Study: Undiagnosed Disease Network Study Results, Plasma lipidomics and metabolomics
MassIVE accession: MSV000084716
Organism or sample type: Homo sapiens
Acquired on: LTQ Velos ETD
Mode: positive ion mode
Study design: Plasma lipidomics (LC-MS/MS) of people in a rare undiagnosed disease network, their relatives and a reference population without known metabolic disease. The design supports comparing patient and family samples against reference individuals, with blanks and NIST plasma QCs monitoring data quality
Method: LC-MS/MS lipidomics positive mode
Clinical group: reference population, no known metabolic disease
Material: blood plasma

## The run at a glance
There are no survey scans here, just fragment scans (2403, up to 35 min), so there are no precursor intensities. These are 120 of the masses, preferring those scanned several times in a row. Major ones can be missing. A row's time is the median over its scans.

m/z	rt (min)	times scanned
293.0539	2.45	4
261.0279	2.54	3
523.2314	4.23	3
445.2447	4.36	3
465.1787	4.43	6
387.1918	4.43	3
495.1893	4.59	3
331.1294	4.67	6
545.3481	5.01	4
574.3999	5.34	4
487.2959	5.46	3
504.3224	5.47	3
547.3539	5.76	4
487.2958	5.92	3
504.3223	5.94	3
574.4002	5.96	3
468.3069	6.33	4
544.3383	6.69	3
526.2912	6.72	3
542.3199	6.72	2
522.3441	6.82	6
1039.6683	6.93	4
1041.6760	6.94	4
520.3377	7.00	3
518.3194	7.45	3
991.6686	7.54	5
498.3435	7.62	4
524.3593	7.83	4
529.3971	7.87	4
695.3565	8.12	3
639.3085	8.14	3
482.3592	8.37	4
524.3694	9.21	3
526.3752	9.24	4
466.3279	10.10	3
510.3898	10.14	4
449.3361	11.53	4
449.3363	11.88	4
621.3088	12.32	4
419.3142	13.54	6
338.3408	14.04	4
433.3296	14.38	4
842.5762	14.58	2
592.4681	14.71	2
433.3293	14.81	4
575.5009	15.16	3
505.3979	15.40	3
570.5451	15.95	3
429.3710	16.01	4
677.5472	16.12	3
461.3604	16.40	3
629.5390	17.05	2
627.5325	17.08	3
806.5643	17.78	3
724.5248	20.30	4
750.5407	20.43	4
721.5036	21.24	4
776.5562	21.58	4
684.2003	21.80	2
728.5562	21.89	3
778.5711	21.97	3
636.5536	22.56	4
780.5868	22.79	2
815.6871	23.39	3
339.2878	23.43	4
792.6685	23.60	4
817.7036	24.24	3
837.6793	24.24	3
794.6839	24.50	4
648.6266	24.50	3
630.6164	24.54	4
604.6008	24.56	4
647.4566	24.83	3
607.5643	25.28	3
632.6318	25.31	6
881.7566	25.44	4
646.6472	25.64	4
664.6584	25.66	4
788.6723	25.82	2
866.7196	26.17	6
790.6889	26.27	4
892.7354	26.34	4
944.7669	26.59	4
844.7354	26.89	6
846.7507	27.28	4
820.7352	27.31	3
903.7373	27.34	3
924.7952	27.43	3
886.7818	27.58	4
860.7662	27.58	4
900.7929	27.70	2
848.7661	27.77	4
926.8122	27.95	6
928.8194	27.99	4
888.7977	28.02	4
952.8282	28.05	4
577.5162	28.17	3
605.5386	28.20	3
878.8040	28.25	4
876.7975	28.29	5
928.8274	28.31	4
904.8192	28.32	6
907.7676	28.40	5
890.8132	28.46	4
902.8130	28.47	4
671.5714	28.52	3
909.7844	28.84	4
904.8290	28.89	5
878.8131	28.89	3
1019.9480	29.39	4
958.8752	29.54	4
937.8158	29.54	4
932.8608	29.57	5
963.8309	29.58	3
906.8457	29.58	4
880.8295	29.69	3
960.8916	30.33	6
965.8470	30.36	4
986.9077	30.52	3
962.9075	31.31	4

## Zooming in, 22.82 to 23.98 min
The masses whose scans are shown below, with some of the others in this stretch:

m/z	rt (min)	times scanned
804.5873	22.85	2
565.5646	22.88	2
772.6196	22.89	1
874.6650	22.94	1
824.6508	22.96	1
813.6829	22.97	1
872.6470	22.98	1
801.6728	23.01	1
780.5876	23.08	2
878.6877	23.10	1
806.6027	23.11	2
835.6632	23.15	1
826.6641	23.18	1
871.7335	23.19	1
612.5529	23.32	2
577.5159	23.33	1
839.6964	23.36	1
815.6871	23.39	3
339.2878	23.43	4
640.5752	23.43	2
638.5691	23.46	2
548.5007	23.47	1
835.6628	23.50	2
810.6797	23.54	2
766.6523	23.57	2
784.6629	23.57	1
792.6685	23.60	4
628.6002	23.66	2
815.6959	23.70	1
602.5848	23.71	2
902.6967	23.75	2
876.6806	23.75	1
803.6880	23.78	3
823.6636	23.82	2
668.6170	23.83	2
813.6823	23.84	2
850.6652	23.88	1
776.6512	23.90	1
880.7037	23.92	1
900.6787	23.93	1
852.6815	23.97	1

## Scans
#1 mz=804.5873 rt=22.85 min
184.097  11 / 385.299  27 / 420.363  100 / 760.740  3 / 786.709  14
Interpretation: Ion formula C47H83NO7P+; adduct and structure open. Estimated probability 0.97. Likely class: Glycerophospholipids. A better scan would help confirm this.

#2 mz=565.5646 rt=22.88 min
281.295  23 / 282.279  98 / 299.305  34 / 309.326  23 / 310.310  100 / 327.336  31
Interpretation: [M+H]+ of C36H72N2O2; probably N-[2-(hexadecanoylamino)ethyl]octadecanamide, CCCCCCCCCCCCCCCCCC(=O)NCCNC(=O)CCCCCCCCCCCCCCC or a near isomer. Estimated probability 0.73. Likely class: Fatty Acyls.

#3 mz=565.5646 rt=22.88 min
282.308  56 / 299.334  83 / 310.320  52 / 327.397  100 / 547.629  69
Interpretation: Ion formula probably C36H73N2O2+. A better scan would help confirm this. Much of the strong signal is not assigned to this ion.

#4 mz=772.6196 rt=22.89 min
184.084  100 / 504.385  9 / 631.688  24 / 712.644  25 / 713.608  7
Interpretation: Ion formula probably C44H87NO7P+. A better scan would help confirm this.

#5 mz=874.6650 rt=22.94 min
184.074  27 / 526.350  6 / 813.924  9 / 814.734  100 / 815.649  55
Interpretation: Ion formula probably C52H93NO7P+.

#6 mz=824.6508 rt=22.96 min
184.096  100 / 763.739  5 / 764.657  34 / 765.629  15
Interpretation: Ion C48H91NO7P+, likely [M+H]+ of C48H90NO7P; structure open. Estimated probability 0.81. Likely class: Glycerophospholipids. A better scan would help confirm this.

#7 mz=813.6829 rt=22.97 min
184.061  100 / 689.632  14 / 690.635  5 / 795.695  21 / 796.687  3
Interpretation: Ion formula probably C47H94N2O6P+. A better scan would help confirm this.

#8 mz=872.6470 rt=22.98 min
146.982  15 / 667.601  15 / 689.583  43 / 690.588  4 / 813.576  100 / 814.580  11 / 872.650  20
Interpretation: Precursor loses C3H9N to 813.576. Assigned product ions: 813.576 C47H83NaO7P+, 667.601 C45H79O3+, 146.982 C2H5NaO4P+. Ion C50H92NNaO7P+, likely [M+Na]+ of C50H92NO7P; structure open. Estimated probability 0.97.

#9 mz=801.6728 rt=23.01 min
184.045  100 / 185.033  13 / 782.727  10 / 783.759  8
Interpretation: Ion formula probably C46H92N2O6P+. What was isolated is the M+2 isotope of that ion.

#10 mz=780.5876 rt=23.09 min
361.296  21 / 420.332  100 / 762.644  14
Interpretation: Ion formula probably C45H83NO7P+. A better scan would help confirm this.

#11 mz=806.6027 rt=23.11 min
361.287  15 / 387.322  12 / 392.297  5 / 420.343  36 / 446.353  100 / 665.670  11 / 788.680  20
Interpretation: Ion formula C47H85NO7P+; adduct and structure open. Estimated probability 0.95. Likely class: Glycerophospholipids. A better scan would help confirm this.

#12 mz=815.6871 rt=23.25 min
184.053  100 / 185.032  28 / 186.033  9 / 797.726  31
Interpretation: Ion formula probably C47H94N2O6P+. What was isolated is the M+2 isotope of that ion.

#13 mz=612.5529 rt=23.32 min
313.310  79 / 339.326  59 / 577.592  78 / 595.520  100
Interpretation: Ion formula C37H74NO5+; adduct and structure open. A better scan would help confirm this.

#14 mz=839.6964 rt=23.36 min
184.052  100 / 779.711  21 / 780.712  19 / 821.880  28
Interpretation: Ion C49H96N2O6P+, likely [M+H]+ of C49H95N2O6P; structure open. Estimated probability 0.86. Likely class: Sphingolipids. A better scan would help confirm this.

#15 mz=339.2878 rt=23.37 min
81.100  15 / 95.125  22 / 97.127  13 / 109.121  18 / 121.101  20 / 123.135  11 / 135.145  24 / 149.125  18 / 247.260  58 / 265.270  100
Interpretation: Ion formula probably C21H39O3+.

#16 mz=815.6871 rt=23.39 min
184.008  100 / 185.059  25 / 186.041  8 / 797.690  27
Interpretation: Tentatively the lipid SM 42:2;O2 (C47H93N2O6P, [M+H]+). What was isolated is the M+2 isotope of that ion. Estimated probability 0.58.

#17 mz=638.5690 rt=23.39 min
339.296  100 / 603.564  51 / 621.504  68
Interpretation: Ion formula C39H76NO5+; adduct and structure open. A better scan would help confirm this. Much of the strong signal is not assigned to this ion.

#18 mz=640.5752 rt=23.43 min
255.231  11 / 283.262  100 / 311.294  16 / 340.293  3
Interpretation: Ion formula probably C39H76NO5+.

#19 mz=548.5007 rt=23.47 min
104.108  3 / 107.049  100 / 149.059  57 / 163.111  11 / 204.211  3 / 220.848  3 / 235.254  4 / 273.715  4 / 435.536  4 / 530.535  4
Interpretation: [M+NH4]+ of C35H62O3; probably Irganox 1076, CCCCCCCCCCCCCCCCCCOC(=O)CCc1cc(C(C)(C)C)c(O)c(C(C)(C)C)c1 or a near isomer. Estimated probability 0.79. Likely class: Fatty Acyls.

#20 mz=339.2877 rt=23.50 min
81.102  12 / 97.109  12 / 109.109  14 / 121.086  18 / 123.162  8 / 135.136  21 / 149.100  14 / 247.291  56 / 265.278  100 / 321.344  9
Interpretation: Ion formula C21H39O3+; adduct and structure open. A better scan would help confirm this.

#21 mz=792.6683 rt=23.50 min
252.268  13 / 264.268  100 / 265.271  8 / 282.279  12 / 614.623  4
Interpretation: Fragment formulas: 264.268 C18H34N+, 252.268 C17H34N+. Likely the lipid HexCer 42:2;O2 (C48H91NO8, [M+H-H2O]+). Estimated probability 0.82.

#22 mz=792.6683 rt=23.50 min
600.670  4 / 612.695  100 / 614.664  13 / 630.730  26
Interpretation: Ion formula probably C48H90NO7+. A better scan would help confirm this. Much of the strong signal is not assigned to this ion.

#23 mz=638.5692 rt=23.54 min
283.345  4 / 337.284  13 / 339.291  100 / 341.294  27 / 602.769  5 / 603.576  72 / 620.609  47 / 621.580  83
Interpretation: Ion formula probably C39H76NO5+. A better scan would help confirm this. Much of the strong signal is not assigned to this ion.

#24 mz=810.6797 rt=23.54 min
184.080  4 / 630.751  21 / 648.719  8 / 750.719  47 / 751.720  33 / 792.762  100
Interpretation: Ion formula C48H92NO8+; adduct and structure open. A better scan would help confirm this. Much of the strong signal is not assigned to this ion.

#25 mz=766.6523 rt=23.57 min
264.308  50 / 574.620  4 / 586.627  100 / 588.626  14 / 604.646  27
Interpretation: Ion C46H88NO7+, likely [M+H-H2O]+ of C46H89NO8; structure open. A better scan would help confirm this. Estimated probability 0.92.

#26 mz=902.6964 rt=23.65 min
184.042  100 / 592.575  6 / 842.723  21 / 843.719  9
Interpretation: Ion formula probably C54H97NO7P+. A better scan would help confirm this. Estimated probability 0.79.

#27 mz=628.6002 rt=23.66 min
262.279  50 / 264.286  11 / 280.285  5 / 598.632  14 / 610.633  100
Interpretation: Ion formula C42H78NO2+; adduct and structure open. A better scan would help confirm this. Much of the strong signal is not assigned to this ion.

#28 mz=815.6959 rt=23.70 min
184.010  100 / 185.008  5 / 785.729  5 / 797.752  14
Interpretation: Ion formula probably C47H96N2O6P+. A better scan would help confirm this.

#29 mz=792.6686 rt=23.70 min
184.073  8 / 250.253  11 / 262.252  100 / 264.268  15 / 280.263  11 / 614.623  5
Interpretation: Fragments: 264.268 C18H34N+, 262.252 C18H32N+, 250.253 C17H32N+. Tentatively the lipid HexCer 42:2;O2 (C48H91NO8, [M+H-H2O]+). Estimated probability 0.61.

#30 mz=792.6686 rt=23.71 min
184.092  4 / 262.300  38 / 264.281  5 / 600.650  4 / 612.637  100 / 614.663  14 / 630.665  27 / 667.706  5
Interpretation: Ion formula C48H90NO7+; adduct and structure open. A better scan would help confirm this.

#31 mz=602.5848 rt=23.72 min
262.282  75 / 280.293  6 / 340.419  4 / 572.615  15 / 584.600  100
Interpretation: Ion formula C40H76NO2+; adduct and structure open. A better scan would help confirm this. Much of the strong signal is not assigned to this ion.

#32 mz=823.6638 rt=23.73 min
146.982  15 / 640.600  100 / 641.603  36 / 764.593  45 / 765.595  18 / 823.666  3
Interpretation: Precursor loses C3H9N to 764.593. Assigned product ions: 764.593 C43H84NNaO6P+, 146.982 C2H5NaO4P+. Ion C46H93N2NaO6P+, likely [M+Na]+ of C46H93N2O6P; structure open. Estimated probability 0.90. Likely class: Sphingolipids.

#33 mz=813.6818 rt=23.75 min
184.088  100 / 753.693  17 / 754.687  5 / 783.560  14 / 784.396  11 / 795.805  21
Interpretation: Ion C47H94N2O6P+, likely [M+H]+ of C47H93N2O6P; structure open. Estimated probability 0.79. Likely class: Sphingolipids. A better scan would help confirm this.

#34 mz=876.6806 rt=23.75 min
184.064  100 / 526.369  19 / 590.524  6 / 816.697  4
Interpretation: Ion formula probably C52H95NO7P+. A better scan would help confirm this. Estimated probability 0.79.

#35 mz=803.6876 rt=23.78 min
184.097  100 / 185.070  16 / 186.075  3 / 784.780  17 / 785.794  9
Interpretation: Tentatively the lipid SM 41:1;O2 (C46H93N2O6P, [M+H]+). What was isolated is the M+2 isotope of that ion. Estimated probability 0.64.

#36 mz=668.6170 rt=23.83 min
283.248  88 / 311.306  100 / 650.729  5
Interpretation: Ion formula probably C41H82NO5+. A better scan would help confirm this.

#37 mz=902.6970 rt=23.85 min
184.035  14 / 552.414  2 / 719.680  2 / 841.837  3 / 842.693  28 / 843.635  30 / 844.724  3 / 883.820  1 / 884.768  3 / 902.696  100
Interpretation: Ion formula probably C54H97NO7P+. A better scan would help confirm this.

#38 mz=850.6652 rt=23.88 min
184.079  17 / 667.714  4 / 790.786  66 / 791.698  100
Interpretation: Ion formula probably C50H93NO7P+.

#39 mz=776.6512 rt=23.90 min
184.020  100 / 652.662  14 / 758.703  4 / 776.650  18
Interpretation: Ion formula probably C44H91NO7P+. A better scan would help confirm this. Much of the strong signal is not assigned to this ion.

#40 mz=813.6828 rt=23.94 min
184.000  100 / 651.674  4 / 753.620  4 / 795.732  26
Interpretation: Likely the lipid SM 42:2;O2 (C47H93N2O6P, [M+H]+). A better scan would help confirm this. Estimated probability 0.79.

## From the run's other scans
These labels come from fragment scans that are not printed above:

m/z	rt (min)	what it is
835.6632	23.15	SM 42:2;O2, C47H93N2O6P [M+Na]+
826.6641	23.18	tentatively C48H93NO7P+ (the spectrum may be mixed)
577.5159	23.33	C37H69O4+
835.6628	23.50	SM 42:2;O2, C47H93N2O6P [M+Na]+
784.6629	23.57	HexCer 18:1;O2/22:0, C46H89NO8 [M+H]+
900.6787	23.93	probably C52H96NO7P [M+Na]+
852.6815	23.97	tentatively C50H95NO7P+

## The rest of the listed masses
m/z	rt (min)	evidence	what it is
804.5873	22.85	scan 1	probably C47H83NO7P+
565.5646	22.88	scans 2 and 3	likely N-[2-(hexadecanoylamino)ethyl]octadecanamide or an isomer, C36H72N2O2 [M+H]+, usually a lab contaminant
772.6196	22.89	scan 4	tentatively C44H87NO7P+
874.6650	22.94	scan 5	tentatively C52H93NO7P+
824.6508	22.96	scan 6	probably C48H90NO7P [M+H]+
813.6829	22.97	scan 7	tentatively C47H94N2O6P+
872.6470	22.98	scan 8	probably C50H92NO7P [M+Na]+
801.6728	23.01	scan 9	perhaps an isotope peak of C46H92N2O6P+
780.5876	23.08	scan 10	tentatively C45H83NO7P+
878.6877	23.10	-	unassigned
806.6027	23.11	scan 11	probably C47H85NO7P+
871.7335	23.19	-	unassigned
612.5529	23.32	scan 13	probably C37H74NO5+
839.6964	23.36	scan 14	probably C49H95N2O6P [M+H]+
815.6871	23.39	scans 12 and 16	perhaps an isotope peak of C47H94N2O6P+
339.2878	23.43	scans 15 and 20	tentatively C21H39O3+
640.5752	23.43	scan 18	perhaps an isotope peak of C39H76NO5+
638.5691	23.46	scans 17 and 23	probably C39H76NO5+ (the spectrum may be mixed)
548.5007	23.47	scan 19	likely Irganox 1076 or an isomer, C35H62O3 [M+NH4]+, usually a lab contaminant
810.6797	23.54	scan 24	probably C48H92NO8+ (the spectrum may be mixed)
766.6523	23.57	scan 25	probably C46H89NO8 [M+H-H2O]+
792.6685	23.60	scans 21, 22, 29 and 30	likely HexCer 42:2;O2, C48H91NO8 [M+H-H2O]+
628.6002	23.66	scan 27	probably C42H78NO2+ (the spectrum may be mixed)
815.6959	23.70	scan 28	tentatively C47H96N2O6P+
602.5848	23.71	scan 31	probably C40H76NO2+ (the spectrum may be mixed)
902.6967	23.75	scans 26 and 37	tentatively C54H97NO7P+
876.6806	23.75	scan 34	tentatively C52H95NO7P+
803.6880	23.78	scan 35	perhaps an isotope peak of C46H94N2O6P+
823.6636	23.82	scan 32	probably C46H93N2O6P [M+Na]+
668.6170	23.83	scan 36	tentatively C41H82NO5+
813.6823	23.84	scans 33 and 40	likely SM 42:2;O2, C47H93N2O6P [M+H]+
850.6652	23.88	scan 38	tentatively C50H93NO7P+
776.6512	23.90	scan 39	tentatively C44H91NO7P+ (the spectrum may be mixed)
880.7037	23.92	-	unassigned